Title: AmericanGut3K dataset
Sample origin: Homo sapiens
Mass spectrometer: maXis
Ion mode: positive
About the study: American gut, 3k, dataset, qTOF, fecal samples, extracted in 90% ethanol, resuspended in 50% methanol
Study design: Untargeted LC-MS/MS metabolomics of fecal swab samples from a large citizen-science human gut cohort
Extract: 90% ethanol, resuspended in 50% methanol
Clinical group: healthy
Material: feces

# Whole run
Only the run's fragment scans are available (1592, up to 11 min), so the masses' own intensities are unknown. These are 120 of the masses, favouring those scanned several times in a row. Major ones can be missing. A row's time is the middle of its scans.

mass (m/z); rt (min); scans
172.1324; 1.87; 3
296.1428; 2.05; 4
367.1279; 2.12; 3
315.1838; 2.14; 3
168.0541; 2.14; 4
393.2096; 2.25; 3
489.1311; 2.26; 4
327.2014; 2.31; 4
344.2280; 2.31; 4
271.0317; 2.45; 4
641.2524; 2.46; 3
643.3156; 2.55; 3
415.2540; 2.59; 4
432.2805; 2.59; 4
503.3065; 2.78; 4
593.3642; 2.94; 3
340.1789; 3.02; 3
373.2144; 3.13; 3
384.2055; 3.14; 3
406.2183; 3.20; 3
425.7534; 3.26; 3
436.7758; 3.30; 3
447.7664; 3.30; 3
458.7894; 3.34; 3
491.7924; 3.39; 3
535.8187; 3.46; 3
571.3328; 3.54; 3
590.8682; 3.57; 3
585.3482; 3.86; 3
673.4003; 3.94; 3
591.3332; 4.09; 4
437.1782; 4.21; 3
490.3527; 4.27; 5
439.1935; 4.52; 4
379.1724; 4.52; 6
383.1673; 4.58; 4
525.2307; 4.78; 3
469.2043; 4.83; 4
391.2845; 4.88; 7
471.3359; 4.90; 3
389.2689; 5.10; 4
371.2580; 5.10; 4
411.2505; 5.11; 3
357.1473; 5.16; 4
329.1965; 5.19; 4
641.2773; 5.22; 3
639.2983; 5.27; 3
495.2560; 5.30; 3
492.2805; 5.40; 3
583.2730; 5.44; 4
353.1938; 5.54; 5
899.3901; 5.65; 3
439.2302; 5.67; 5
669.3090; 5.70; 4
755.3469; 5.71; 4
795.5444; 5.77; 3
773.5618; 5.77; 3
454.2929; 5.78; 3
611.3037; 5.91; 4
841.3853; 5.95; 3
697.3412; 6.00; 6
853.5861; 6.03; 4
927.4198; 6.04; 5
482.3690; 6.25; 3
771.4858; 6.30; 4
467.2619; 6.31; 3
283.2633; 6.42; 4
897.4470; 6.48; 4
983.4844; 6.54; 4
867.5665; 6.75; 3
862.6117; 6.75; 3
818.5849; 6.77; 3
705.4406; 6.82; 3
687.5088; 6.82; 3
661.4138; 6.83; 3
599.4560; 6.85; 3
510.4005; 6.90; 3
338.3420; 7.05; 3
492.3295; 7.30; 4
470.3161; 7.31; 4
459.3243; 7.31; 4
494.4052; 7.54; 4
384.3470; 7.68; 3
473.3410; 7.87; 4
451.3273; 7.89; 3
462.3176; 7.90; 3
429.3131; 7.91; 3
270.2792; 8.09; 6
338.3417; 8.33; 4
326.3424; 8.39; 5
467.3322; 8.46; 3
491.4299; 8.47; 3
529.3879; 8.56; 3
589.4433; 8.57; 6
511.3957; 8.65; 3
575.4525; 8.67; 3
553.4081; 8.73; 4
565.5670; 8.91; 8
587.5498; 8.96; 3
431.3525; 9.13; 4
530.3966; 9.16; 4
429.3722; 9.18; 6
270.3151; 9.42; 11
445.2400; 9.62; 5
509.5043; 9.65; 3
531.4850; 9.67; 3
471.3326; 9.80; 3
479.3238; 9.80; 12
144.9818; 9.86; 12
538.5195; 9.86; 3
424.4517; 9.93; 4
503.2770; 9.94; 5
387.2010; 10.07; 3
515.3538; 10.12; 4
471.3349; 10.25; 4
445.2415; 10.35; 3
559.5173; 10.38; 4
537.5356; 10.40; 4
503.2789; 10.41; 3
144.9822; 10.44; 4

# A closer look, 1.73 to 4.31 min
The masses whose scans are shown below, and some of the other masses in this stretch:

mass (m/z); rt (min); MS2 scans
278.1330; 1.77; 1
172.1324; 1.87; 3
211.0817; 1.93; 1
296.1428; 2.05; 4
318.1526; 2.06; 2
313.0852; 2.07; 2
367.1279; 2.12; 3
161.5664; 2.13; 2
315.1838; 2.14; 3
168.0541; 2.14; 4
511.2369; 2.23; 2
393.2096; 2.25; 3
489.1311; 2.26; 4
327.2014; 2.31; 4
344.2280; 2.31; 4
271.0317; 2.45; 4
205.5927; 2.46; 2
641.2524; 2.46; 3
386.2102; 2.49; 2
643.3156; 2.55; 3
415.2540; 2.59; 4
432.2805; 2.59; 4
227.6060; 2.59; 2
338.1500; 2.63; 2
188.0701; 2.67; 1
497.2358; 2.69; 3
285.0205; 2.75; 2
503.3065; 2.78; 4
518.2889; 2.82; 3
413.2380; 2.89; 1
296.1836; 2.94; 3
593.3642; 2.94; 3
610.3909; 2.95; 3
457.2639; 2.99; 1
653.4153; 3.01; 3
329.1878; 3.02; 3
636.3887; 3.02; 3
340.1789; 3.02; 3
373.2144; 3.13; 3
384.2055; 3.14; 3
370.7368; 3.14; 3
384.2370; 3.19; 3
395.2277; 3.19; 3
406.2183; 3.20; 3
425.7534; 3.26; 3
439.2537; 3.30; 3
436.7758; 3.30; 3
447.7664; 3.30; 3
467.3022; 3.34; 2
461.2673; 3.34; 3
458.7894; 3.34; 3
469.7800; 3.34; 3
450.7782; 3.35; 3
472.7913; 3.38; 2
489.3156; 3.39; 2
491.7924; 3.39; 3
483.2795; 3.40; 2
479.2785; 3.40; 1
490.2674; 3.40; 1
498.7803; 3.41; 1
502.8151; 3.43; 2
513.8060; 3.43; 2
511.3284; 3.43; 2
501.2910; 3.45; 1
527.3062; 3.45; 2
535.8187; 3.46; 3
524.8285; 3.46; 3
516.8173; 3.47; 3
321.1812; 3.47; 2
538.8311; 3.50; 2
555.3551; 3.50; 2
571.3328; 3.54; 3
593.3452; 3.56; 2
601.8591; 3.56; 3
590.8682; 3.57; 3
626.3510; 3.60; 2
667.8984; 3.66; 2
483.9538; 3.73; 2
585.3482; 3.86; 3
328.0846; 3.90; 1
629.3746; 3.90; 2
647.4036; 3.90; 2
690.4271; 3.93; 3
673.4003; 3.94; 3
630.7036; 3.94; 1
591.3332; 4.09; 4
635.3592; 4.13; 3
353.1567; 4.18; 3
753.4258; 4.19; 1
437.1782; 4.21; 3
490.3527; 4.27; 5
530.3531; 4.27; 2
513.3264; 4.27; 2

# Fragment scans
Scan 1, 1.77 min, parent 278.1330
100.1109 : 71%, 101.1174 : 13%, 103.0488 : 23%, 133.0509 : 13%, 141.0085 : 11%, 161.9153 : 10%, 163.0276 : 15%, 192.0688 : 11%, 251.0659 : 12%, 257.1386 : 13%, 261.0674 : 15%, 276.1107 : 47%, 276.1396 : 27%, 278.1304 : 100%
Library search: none. No confident formula. Small ions: 100.1109 C6H14N+.

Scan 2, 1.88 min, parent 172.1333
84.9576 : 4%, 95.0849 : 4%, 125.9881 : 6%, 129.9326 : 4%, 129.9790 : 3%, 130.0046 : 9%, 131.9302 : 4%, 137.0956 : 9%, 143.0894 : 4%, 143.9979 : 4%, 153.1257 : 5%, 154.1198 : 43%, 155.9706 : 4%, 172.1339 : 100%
The ion is C9H18NO2+.

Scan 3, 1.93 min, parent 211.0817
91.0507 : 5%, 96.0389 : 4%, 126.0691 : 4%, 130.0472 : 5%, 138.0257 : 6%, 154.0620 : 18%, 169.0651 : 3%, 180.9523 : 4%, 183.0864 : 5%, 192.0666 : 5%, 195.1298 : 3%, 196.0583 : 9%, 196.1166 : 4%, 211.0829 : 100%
C8H11N4O3+; most likely C8H10N4O3 as [M+H]+. No structure assigned.

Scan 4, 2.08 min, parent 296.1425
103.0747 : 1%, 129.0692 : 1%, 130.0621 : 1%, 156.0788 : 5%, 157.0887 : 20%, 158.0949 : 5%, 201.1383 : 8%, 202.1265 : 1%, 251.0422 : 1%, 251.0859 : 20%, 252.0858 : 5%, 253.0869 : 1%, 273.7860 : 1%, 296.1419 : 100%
Neutral formula C14H21N3O2S ([M+H]+); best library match sumatriptan, SMILES CNS(=O)(=O)Cc1ccc2[nH]cc(CCN(C)C)c2c1.
Assigned peaks: m/z 157.0887 C11H11N+•; m/z 201.1383 C13H17N2+ from *Cc1ccc2[nH]cc(CCN(C)C)c2c1; m/z 251.0859 C12H15N2O2S+ (loss of C2H7N); m/z 296.1419 precursor

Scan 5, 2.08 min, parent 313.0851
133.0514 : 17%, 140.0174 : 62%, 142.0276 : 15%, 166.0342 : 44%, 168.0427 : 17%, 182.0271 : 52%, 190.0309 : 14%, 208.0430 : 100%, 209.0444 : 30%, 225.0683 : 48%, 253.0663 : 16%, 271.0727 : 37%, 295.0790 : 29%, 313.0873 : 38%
Tentatively Acetaminophen mercapturate, CC(=O)Nc1ccc(O)c(SCC(NC(C)=O)C(=O)O)c1 (C13H16N2O5S, [M+H]+). Estimated probability 0.70. Class: Carboxylic acids and derivatives.
Assigned peaks: m/z 133.0514 C8H7NO+•; m/z 182.0271 C8H8NO2S+ (loss of C5H9NO3); m/z 190.0309 C10H8NOS+ (loss of C3H9NO4); m/z 208.0430 C10H10NO2S+ (loss of C3H7NO3); m/z 225.0683 C10H13N2O2S+ (loss of C3H4O3); m/z 271.0727 C11H15N2O4S+ (loss of C2H2O); m/z 313.0873 precursor
Chance of each structure for C13H16N2O5S [M+H]+: Acetaminophen mercapturate, CC(=O)Nc1ccc(O)c(SCC(NC(C)=O)C(=O)O)c1, p=0.70; none of these, p=0.30

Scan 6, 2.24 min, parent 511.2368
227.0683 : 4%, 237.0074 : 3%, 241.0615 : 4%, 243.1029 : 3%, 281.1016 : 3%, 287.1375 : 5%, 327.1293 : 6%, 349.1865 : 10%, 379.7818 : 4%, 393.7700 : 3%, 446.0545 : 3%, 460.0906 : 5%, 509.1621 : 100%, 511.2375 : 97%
Ion formula probably C20H40NaO13+. This ion alone may not settle the call.

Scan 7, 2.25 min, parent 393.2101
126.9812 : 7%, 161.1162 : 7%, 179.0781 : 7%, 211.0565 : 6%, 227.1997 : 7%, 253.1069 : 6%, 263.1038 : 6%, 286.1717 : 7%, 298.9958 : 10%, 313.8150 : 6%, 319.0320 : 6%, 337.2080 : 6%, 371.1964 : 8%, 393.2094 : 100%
Ion formula probably C17H30N4NaO5+. This ion alone may not settle the call.

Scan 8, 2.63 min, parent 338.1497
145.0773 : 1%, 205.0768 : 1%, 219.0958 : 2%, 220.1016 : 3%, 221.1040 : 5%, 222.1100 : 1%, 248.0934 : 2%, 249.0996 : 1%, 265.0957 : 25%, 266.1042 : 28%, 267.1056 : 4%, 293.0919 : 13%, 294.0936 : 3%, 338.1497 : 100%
Zolpidem carboxylic acid, C19H19N3O3, [M+H]+, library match (level 2). SMILES Cc1ccc2nc(-c3ccc(C(=O)O)cc3)c(CC(=O)N(C)C)n2c1.
Assigned peaks: m/z 221.1040 C12H15NO3+•; m/z 265.0957 C16H13N2O2+ from *Cc1c(-c2ccc(C(=O)O)cc2)nc2ccc(C)cn12; m/z 266.1042 C16H14N2O2+•; m/z 293.0919 C17H13N2O3+ (loss of C2H7N); m/z 338.1497 precursor

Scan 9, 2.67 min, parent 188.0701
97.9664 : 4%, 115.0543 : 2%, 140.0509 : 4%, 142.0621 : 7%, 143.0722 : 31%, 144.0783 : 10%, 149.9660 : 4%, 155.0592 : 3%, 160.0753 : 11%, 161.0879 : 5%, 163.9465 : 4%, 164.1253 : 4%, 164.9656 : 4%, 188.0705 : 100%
The ion is C11H10NO2+.

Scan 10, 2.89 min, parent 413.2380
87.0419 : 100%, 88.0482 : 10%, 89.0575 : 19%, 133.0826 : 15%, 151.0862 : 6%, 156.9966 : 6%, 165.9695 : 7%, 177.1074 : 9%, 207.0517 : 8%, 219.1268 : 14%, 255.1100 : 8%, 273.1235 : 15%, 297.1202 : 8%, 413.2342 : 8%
Ion formula probably C18H37O10+. This scan alone may not settle the call. Much of the strong signal is not assigned to this ion.

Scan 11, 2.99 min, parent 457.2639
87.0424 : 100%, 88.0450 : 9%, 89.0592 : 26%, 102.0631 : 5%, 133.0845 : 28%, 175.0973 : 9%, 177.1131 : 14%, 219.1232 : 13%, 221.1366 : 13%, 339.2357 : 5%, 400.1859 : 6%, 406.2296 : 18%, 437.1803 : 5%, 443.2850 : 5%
The ion is C20H41O11+. This scan alone may not settle the call. Much of the strong signal is not assigned to this ion.

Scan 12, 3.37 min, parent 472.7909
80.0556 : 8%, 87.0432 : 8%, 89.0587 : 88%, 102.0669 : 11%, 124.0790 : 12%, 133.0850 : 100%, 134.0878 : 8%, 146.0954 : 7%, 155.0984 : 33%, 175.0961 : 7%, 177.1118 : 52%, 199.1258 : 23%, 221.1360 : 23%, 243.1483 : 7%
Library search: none. No confident formula. Small ions: 146.0954 C10H12N+, 89.0587 C4H9O2+, 87.0432 C4H7O2+. Commonly read as 89.0587 (polyethylene glycol unit), though other structures fit.

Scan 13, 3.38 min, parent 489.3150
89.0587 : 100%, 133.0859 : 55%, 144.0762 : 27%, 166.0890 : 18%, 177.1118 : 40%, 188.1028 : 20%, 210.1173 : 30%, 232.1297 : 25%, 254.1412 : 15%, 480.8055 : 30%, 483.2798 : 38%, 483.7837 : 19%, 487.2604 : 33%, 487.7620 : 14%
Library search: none. No confident formula. Small ions: 133.0859 C6H13O3+, 89.0587 C4H9O2+. Commonly read as 133.0859 (polyethylene glycol unit), 89.0587 (polyethylene glycol unit), though other structures fit.

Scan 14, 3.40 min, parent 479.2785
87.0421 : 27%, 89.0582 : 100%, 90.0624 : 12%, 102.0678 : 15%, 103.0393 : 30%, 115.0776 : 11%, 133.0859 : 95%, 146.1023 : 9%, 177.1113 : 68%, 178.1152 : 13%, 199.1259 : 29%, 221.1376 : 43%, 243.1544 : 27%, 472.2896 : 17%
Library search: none. No confident formula. Small ions: 133.0859 C6H13O3+, 103.0393 C4H7O3+. Commonly read as 133.0859 (polyethylene glycol unit), though other structures fit.

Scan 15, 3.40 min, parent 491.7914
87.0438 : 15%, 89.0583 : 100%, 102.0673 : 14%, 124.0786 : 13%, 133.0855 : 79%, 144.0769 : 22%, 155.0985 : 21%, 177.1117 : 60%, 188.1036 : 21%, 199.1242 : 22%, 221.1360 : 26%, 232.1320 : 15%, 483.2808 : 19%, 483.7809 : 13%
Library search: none. No confident formula. Small ions: 87.0438 C4H7O2+.

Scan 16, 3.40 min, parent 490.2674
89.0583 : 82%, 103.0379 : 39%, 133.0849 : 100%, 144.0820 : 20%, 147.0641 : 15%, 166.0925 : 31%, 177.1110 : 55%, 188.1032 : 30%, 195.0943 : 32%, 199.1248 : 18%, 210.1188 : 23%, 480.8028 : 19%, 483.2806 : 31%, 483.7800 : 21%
Ion formula probably C24H36N5O6+. This spectrum alone may not be enough to confirm it. Estimated probability 0.57.
Assigned peaks: m/z 103.0379 C4H7O3+; m/z 147.0641 C6H11O4+; m/z 188.1032 C7H14N3O3+; m/z 210.1188 C5H16N5O4+

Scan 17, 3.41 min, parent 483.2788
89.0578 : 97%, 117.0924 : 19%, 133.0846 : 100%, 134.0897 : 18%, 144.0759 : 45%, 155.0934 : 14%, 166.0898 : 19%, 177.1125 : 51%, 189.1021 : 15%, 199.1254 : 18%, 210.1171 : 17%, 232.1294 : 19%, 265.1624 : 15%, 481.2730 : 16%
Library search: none. No confident formula. Small ions: 144.0759 C5H10N3O2+.

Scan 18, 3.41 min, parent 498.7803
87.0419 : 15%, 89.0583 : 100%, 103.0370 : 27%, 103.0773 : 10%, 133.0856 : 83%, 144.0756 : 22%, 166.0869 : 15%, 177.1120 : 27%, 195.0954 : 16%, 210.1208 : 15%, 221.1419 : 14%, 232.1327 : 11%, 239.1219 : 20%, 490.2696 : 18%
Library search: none. No confident formula. Small ions: 166.0869 C9H12NO2+, 144.0756 C5H10N3O2+.

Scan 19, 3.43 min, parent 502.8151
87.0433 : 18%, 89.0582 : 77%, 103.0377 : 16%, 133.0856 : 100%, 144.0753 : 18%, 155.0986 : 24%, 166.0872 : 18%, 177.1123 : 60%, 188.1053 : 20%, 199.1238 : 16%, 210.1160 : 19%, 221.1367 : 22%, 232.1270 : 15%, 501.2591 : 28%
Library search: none. No confident formula. Small ions: 103.0377 C4H7O3+, 87.0433 C4H7O2+.

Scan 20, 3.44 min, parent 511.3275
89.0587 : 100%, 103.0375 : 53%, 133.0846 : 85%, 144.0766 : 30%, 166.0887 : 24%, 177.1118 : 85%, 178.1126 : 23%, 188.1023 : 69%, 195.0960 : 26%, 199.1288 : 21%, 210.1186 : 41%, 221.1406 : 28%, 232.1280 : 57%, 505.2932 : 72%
Ion formula probably C28H47O8+. This scan alone may not settle the call. Much of the strong signal is not assigned to this ion.

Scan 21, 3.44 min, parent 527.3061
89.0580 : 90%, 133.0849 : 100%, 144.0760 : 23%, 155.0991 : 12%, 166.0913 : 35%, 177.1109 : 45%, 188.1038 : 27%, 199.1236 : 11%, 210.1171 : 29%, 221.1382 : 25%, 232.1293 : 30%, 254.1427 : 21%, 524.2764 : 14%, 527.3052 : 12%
Ion formula probably C24H47O12+. This scan alone may not settle the call. Much of the strong signal is not assigned to this ion.

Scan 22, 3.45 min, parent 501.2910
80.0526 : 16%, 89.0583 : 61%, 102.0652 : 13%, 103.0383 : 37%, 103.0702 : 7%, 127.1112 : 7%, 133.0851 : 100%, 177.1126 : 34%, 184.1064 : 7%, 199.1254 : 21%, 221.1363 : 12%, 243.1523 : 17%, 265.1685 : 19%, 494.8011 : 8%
Ion formula probably C22H45O12+. This scan alone may not settle the call. Estimated probability 0.83.
Assigned peaks: m/z 103.0383 C4H7O3+; m/z 127.1112 C8H15O+; m/z 133.0851 C6H13O3+

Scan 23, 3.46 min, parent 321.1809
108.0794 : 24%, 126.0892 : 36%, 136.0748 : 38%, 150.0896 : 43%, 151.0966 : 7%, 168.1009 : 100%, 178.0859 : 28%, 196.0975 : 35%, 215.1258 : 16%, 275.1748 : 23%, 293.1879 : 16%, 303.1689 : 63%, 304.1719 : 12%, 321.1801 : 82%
C17H25N2O4+; most likely C17H24N2O4 as [M+H]+. No structure assigned. Estimated probability 0.89.
Assigned peaks: m/z 136.0748 C8H10NO+ (loss of C9H15NO3); m/z 151.0966 C6H15O4+ (loss of C11H10N2); m/z 168.1009 C9H14NO2+ (loss of C8H11NO2); m/z 178.0859 C10H12NO2+ (loss of C7H13NO2); m/z 196.0975 C10H14NO3+ (loss of C7H11NO); m/z 275.1748 C16H23N2O2+ (loss of CH2O2); m/z 303.1689 C17H23N2O3+ (loss of H2O); m/z 321.1801 precursor

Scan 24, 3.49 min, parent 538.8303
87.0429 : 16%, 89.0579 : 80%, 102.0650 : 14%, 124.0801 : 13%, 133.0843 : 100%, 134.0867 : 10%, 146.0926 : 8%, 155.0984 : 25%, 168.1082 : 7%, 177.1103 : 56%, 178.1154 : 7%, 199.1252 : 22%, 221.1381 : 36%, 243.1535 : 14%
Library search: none. No confident formula. Small ions: 102.0650 C3H8N3O+, 87.0429 C4H7O2+.

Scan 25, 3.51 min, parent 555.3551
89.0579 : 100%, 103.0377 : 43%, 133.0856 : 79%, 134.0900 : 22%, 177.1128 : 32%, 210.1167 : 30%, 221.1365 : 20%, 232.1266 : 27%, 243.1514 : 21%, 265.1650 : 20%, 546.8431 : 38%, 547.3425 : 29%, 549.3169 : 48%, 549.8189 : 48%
Ion formula probably C30H51O9+. This scan alone may not settle the call. Much of the strong signal is not assigned to this ion.

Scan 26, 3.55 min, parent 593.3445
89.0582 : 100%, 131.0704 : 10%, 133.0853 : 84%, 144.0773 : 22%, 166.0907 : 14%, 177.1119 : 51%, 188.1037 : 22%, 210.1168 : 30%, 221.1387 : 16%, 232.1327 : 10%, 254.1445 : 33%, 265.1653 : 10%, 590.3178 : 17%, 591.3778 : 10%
Ion formula probably C34H50NaO7+. This ion alone may not settle the call. Estimated probability 0.62.
Assigned peaks: m/z 131.0704 C6H11O3+; m/z 265.1653 C12H25O6+

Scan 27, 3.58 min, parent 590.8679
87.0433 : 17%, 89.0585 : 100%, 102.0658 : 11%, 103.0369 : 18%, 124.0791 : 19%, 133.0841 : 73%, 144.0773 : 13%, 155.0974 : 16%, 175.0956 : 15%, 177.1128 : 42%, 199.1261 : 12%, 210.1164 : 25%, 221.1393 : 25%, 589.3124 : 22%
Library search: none. No confident formula. Small ions: 89.0585 C4H9O2+, 87.0433 C4H7O2+. Commonly read as 89.0585 (polyethylene glycol unit), though other structures fit.

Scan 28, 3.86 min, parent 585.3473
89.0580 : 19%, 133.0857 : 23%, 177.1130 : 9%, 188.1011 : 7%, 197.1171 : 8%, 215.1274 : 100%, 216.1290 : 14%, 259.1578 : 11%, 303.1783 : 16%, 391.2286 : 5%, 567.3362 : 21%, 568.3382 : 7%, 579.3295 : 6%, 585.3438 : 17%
C27H53O13+; most likely C27H52O13 as [M+H]+. No structure assigned. Estimated probability 0.92.
Assigned peaks: m/z 133.0857 C6H13O3+; m/z 197.1171 C11H17O3+; m/z 215.1274 C11H19O4+; m/z 303.1783 C15H27O6+; m/z 567.3362 C27H51O12+ (loss of H2O); m/z 585.3438 precursor
Chance of each structure for C27H52O13 [M+H]+: O=C(O)CCCCCCCC(=O)OCCOCCOCCOCCOCCOCCOCCOCCOCCO (in silico), p=0.17; O=C(CCCCCCCC(=O)OCCOCCOCCOCCOCCO)OCCOCCOCCOCCO (in silico), p=0.04; none of these, p=0.79

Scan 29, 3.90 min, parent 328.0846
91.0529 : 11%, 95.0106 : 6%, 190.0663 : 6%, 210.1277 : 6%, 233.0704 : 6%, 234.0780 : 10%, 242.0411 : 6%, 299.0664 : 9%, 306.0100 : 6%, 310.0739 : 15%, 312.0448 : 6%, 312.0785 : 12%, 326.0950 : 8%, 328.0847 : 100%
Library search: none. No confident formula. Neutral losses: H2O to 310.0739.

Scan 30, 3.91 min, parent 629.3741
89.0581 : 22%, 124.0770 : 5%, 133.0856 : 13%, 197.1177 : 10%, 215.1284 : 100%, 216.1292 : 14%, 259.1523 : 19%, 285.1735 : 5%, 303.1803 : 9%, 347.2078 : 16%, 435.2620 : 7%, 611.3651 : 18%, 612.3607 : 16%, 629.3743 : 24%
C29H57O14+; most likely C29H56O14 as [M+H]+. No structure assigned. Estimated probability 0.95.
Assigned peaks: m/z 133.0856 C6H13O3+; m/z 197.1177 C11H17O3+; m/z 215.1284 C11H19O4+; m/z 259.1523 C13H23O5+; m/z 303.1803 C15H27O6+; m/z 347.2078 C17H31O7+; m/z 611.3651 C29H55O13+ (loss of H2O); m/z 629.3743 precursor
Chance of each structure for C29H56O14 [M+H]+: O=C(O)CCCCCCCC(=O)OCCOCCOCCOCCOCCOCCOCCOCCOCCOCCO (in silico), p=0.20; none of these, p=0.80

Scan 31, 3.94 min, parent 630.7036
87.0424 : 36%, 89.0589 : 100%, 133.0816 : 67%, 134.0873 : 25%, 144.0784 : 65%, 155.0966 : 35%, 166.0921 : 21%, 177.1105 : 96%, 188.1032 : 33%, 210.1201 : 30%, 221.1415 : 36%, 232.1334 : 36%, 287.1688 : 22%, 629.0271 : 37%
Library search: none. No confident formula. Small ions: 89.0589 C4H9O2+. Commonly read as 89.0589 (polyethylene glycol unit), though other structures fit.

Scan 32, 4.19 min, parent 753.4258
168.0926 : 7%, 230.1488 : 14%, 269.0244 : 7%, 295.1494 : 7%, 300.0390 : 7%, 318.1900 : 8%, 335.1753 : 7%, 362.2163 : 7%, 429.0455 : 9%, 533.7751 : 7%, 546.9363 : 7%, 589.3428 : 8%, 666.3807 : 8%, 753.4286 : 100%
Formula only (level 4): C42H53FN8O4, [M+H]+.
Assigned peaks: m/z 168.0926 C8H11FN3+; m/z 230.1488 C10H20N3O3+; m/z 666.3807 C40H49FN5O3+ (loss of C2H5N3O); m/z 753.4286 precursor

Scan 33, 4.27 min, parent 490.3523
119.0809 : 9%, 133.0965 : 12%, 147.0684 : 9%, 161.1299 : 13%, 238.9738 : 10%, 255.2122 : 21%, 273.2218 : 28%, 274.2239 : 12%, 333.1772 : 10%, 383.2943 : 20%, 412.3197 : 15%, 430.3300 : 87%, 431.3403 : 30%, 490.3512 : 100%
The ion is C29H48NO5+. Estimated probability 0.93. Class: Steroids and steroid derivatives.
Assigned peaks: m/z 147.0684 C9H9NO+•; m/z 273.2218 C19H29O+; m/z 383.2943 C26H39O2+ (loss of C3H9NO3); m/z 412.3197 C27H42NO2+ (loss of C2H6O3); m/z 430.3300 C27H44NO3+ (loss of C2H4O2); m/z 431.3403 C27H45NO3+•; m/z 490.3512 precursor

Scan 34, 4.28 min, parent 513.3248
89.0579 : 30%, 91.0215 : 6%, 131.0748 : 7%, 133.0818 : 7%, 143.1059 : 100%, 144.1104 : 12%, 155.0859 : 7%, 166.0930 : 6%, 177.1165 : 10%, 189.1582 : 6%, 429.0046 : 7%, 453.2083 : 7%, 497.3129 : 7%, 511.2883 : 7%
Ion formula probably C24H49O11+. This scan alone may not settle the call. Estimated probability 0.85.
Assigned peaks: m/z 143.1059 C8H15O2+; m/z 155.0859 C12H11+

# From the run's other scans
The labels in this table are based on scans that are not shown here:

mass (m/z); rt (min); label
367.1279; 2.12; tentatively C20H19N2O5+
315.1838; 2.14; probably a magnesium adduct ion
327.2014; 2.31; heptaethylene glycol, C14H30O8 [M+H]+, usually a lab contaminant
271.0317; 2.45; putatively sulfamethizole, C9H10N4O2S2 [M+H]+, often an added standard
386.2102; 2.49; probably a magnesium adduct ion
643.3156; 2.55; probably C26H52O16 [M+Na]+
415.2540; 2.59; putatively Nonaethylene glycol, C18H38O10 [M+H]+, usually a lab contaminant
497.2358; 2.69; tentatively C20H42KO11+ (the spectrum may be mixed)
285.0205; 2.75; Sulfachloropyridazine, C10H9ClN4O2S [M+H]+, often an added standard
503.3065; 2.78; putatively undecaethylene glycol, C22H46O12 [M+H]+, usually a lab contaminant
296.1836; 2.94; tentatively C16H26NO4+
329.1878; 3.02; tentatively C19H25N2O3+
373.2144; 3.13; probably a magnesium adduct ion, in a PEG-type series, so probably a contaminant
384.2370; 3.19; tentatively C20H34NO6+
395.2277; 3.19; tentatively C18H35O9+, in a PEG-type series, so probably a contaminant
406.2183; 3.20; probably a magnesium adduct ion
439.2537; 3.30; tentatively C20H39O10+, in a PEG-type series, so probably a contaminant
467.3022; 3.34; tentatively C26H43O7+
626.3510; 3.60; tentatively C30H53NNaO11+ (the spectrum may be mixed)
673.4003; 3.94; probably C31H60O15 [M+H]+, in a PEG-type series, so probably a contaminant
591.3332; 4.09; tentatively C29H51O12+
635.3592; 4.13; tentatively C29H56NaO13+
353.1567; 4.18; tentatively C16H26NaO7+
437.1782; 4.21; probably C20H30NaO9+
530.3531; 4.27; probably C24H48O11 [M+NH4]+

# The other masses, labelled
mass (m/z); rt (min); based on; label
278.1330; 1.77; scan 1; unknown
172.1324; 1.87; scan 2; probably C9H18NO2+
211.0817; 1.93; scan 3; probably C8H10N4O3 [M+H]+
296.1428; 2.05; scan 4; putatively sumatriptan, C14H21N3O2S [M+H]+
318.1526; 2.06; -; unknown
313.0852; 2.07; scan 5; tentatively Acetaminophen mercapturate, C13H16N2O5S [M+H]+
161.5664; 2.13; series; probably a PEG-type polymer or detergent, in a series 44.026 Da apart in neutral mass
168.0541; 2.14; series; probably a PEG-type polymer or detergent, in a series 44.026 Da apart in neutral mass
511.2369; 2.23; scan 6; tentatively C20H40NaO13+
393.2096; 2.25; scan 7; tentatively C17H30N4NaO5+
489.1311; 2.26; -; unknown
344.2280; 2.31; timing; probably [M+NH4]+ of the molecule that gives 327.2014 (heptaethylene glycol), usually a lab contaminant
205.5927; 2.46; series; probably a PEG-type polymer or detergent, in a series 44.026 Da apart in neutral mass
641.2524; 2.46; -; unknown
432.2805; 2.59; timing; probably [M+NH4]+ of the molecule that gives 415.2540 (putatively Nonaethylene glycol), usually a lab contaminant
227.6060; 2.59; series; probably a PEG-type polymer or detergent, in a series 44.026 Da apart in neutral mass
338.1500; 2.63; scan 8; putatively Zolpidem carboxylic acid, C19H19N3O3 [M+H]+
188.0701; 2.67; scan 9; probably C11H10NO2+
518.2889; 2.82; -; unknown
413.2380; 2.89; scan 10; tentatively C18H37O10+ (the spectrum may be mixed)
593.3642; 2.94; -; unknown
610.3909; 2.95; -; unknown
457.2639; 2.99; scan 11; probably C20H41O11+ (the spectrum may be mixed)
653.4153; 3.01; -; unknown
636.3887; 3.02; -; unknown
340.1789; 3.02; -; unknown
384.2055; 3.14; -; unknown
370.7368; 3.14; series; probably a PEG-type polymer or detergent, in a series 44.026 Da apart in neutral mass
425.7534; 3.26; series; probably a PEG-type polymer or detergent, in a series 44.026 Da apart in neutral mass
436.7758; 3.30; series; probably a PEG-type polymer or detergent, in a series 44.026 Da apart in neutral mass
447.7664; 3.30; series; probably a PEG-type polymer or detergent, in a series 44.026 Da apart in neutral mass
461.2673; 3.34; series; probably a PEG-type polymer or detergent, in a series 44.026 Da apart in neutral mass
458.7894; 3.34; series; probably a PEG-type polymer or detergent, in a series 44.026 Da apart in neutral mass
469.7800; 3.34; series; probably a PEG-type polymer or detergent, in a series 44.026 Da apart in neutral mass
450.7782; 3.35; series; probably a PEG-type polymer or detergent, in a series 44.026 Da apart in neutral mass
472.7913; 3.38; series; probably a PEG-type polymer or detergent, in a series 44.026 Da apart in neutral mass
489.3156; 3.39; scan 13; unknown
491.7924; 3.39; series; probably a PEG-type polymer or detergent, in a series 44.026 Da apart in neutral mass
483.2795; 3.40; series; probably a PEG-type polymer or detergent, in a series 44.026 Da apart in neutral mass
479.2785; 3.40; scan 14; unknown
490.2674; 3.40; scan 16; tentatively C24H36N5O6+
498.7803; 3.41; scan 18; unknown
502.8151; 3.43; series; probably a PEG-type polymer or detergent, in a series 44.026 Da apart in neutral mass
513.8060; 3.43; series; probably a PEG-type polymer or detergent, in a series 44.026 Da apart in neutral mass
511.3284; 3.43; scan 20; tentatively C28H47O8+ (the spectrum may be mixed)
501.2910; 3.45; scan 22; tentatively C22H45O12+
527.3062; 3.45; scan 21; tentatively C24H47O12+ (the spectrum may be mixed), in a PEG-type series, so probably a contaminant
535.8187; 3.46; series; probably a PEG-type polymer or detergent, in a series 44.026 Da apart in neutral mass
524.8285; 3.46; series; probably a PEG-type polymer or detergent, in a series 44.026 Da apart in neutral mass
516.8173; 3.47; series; probably a PEG-type polymer or detergent, in a series 44.026 Da apart in neutral mass
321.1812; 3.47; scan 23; probably C17H24N2O4 [M+H]+
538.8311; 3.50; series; probably a PEG-type polymer or detergent, in a series 44.026 Da apart in neutral mass
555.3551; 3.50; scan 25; tentatively C30H51O9+ (the spectrum may be mixed)
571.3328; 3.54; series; probably a PEG-type polymer or detergent, in a series 44.026 Da apart in neutral mass
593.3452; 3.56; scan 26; tentatively C34H50NaO7+, in a PEG-type series, so probably a contaminant
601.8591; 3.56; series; probably a PEG-type polymer or detergent, in a series 44.026 Da apart in neutral mass
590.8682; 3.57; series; probably a PEG-type polymer or detergent, in a series 44.026 Da apart in neutral mass
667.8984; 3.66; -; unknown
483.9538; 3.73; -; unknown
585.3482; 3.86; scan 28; probably C27H52O13 [M+H]+, in a PEG-type series, so probably a contaminant
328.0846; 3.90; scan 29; unknown
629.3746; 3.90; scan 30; probably C29H56O14 [M+H]+, in a PEG-type series, so probably a contaminant
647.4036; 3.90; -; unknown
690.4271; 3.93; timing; probably [M+NH4]+ of the molecule that gives 673.4003 (C31H60O15), in a PEG-type series, so probably a contaminant
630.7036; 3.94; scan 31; unknown
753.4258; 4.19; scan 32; probably C42H53FN8O4 [M+H]+
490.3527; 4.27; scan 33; C29H48NO5+
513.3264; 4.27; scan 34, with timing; probably [M+H]+ of the molecule that gives 530.3531 (C24H48O11)

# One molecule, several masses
- At 2.31 min, 2 masses probably come from one molecule, heptaethylene glycol (C14H30O8), usually a lab contaminant: 327.2014 [M+H]+ and 344.2280 [M+NH4]+.
- At 2.59 min, 2 masses probably come from one molecule, putatively Nonaethylene glycol (C18H38O10), usually a lab contaminant: 415.2540 [M+H]+ and 432.2805 [M+NH4]+.
- At 3.94 min, 2 masses probably come from one molecule, C31H60O15, in a PEG-type series, so probably a contaminant: 673.4003 [M+H]+ and 690.4271 [M+NH4]+.
- At 4.27 min, 2 masses probably come from one molecule, C24H48O11: 530.3531 [M+NH4]+ and 513.3264 [M+H]+.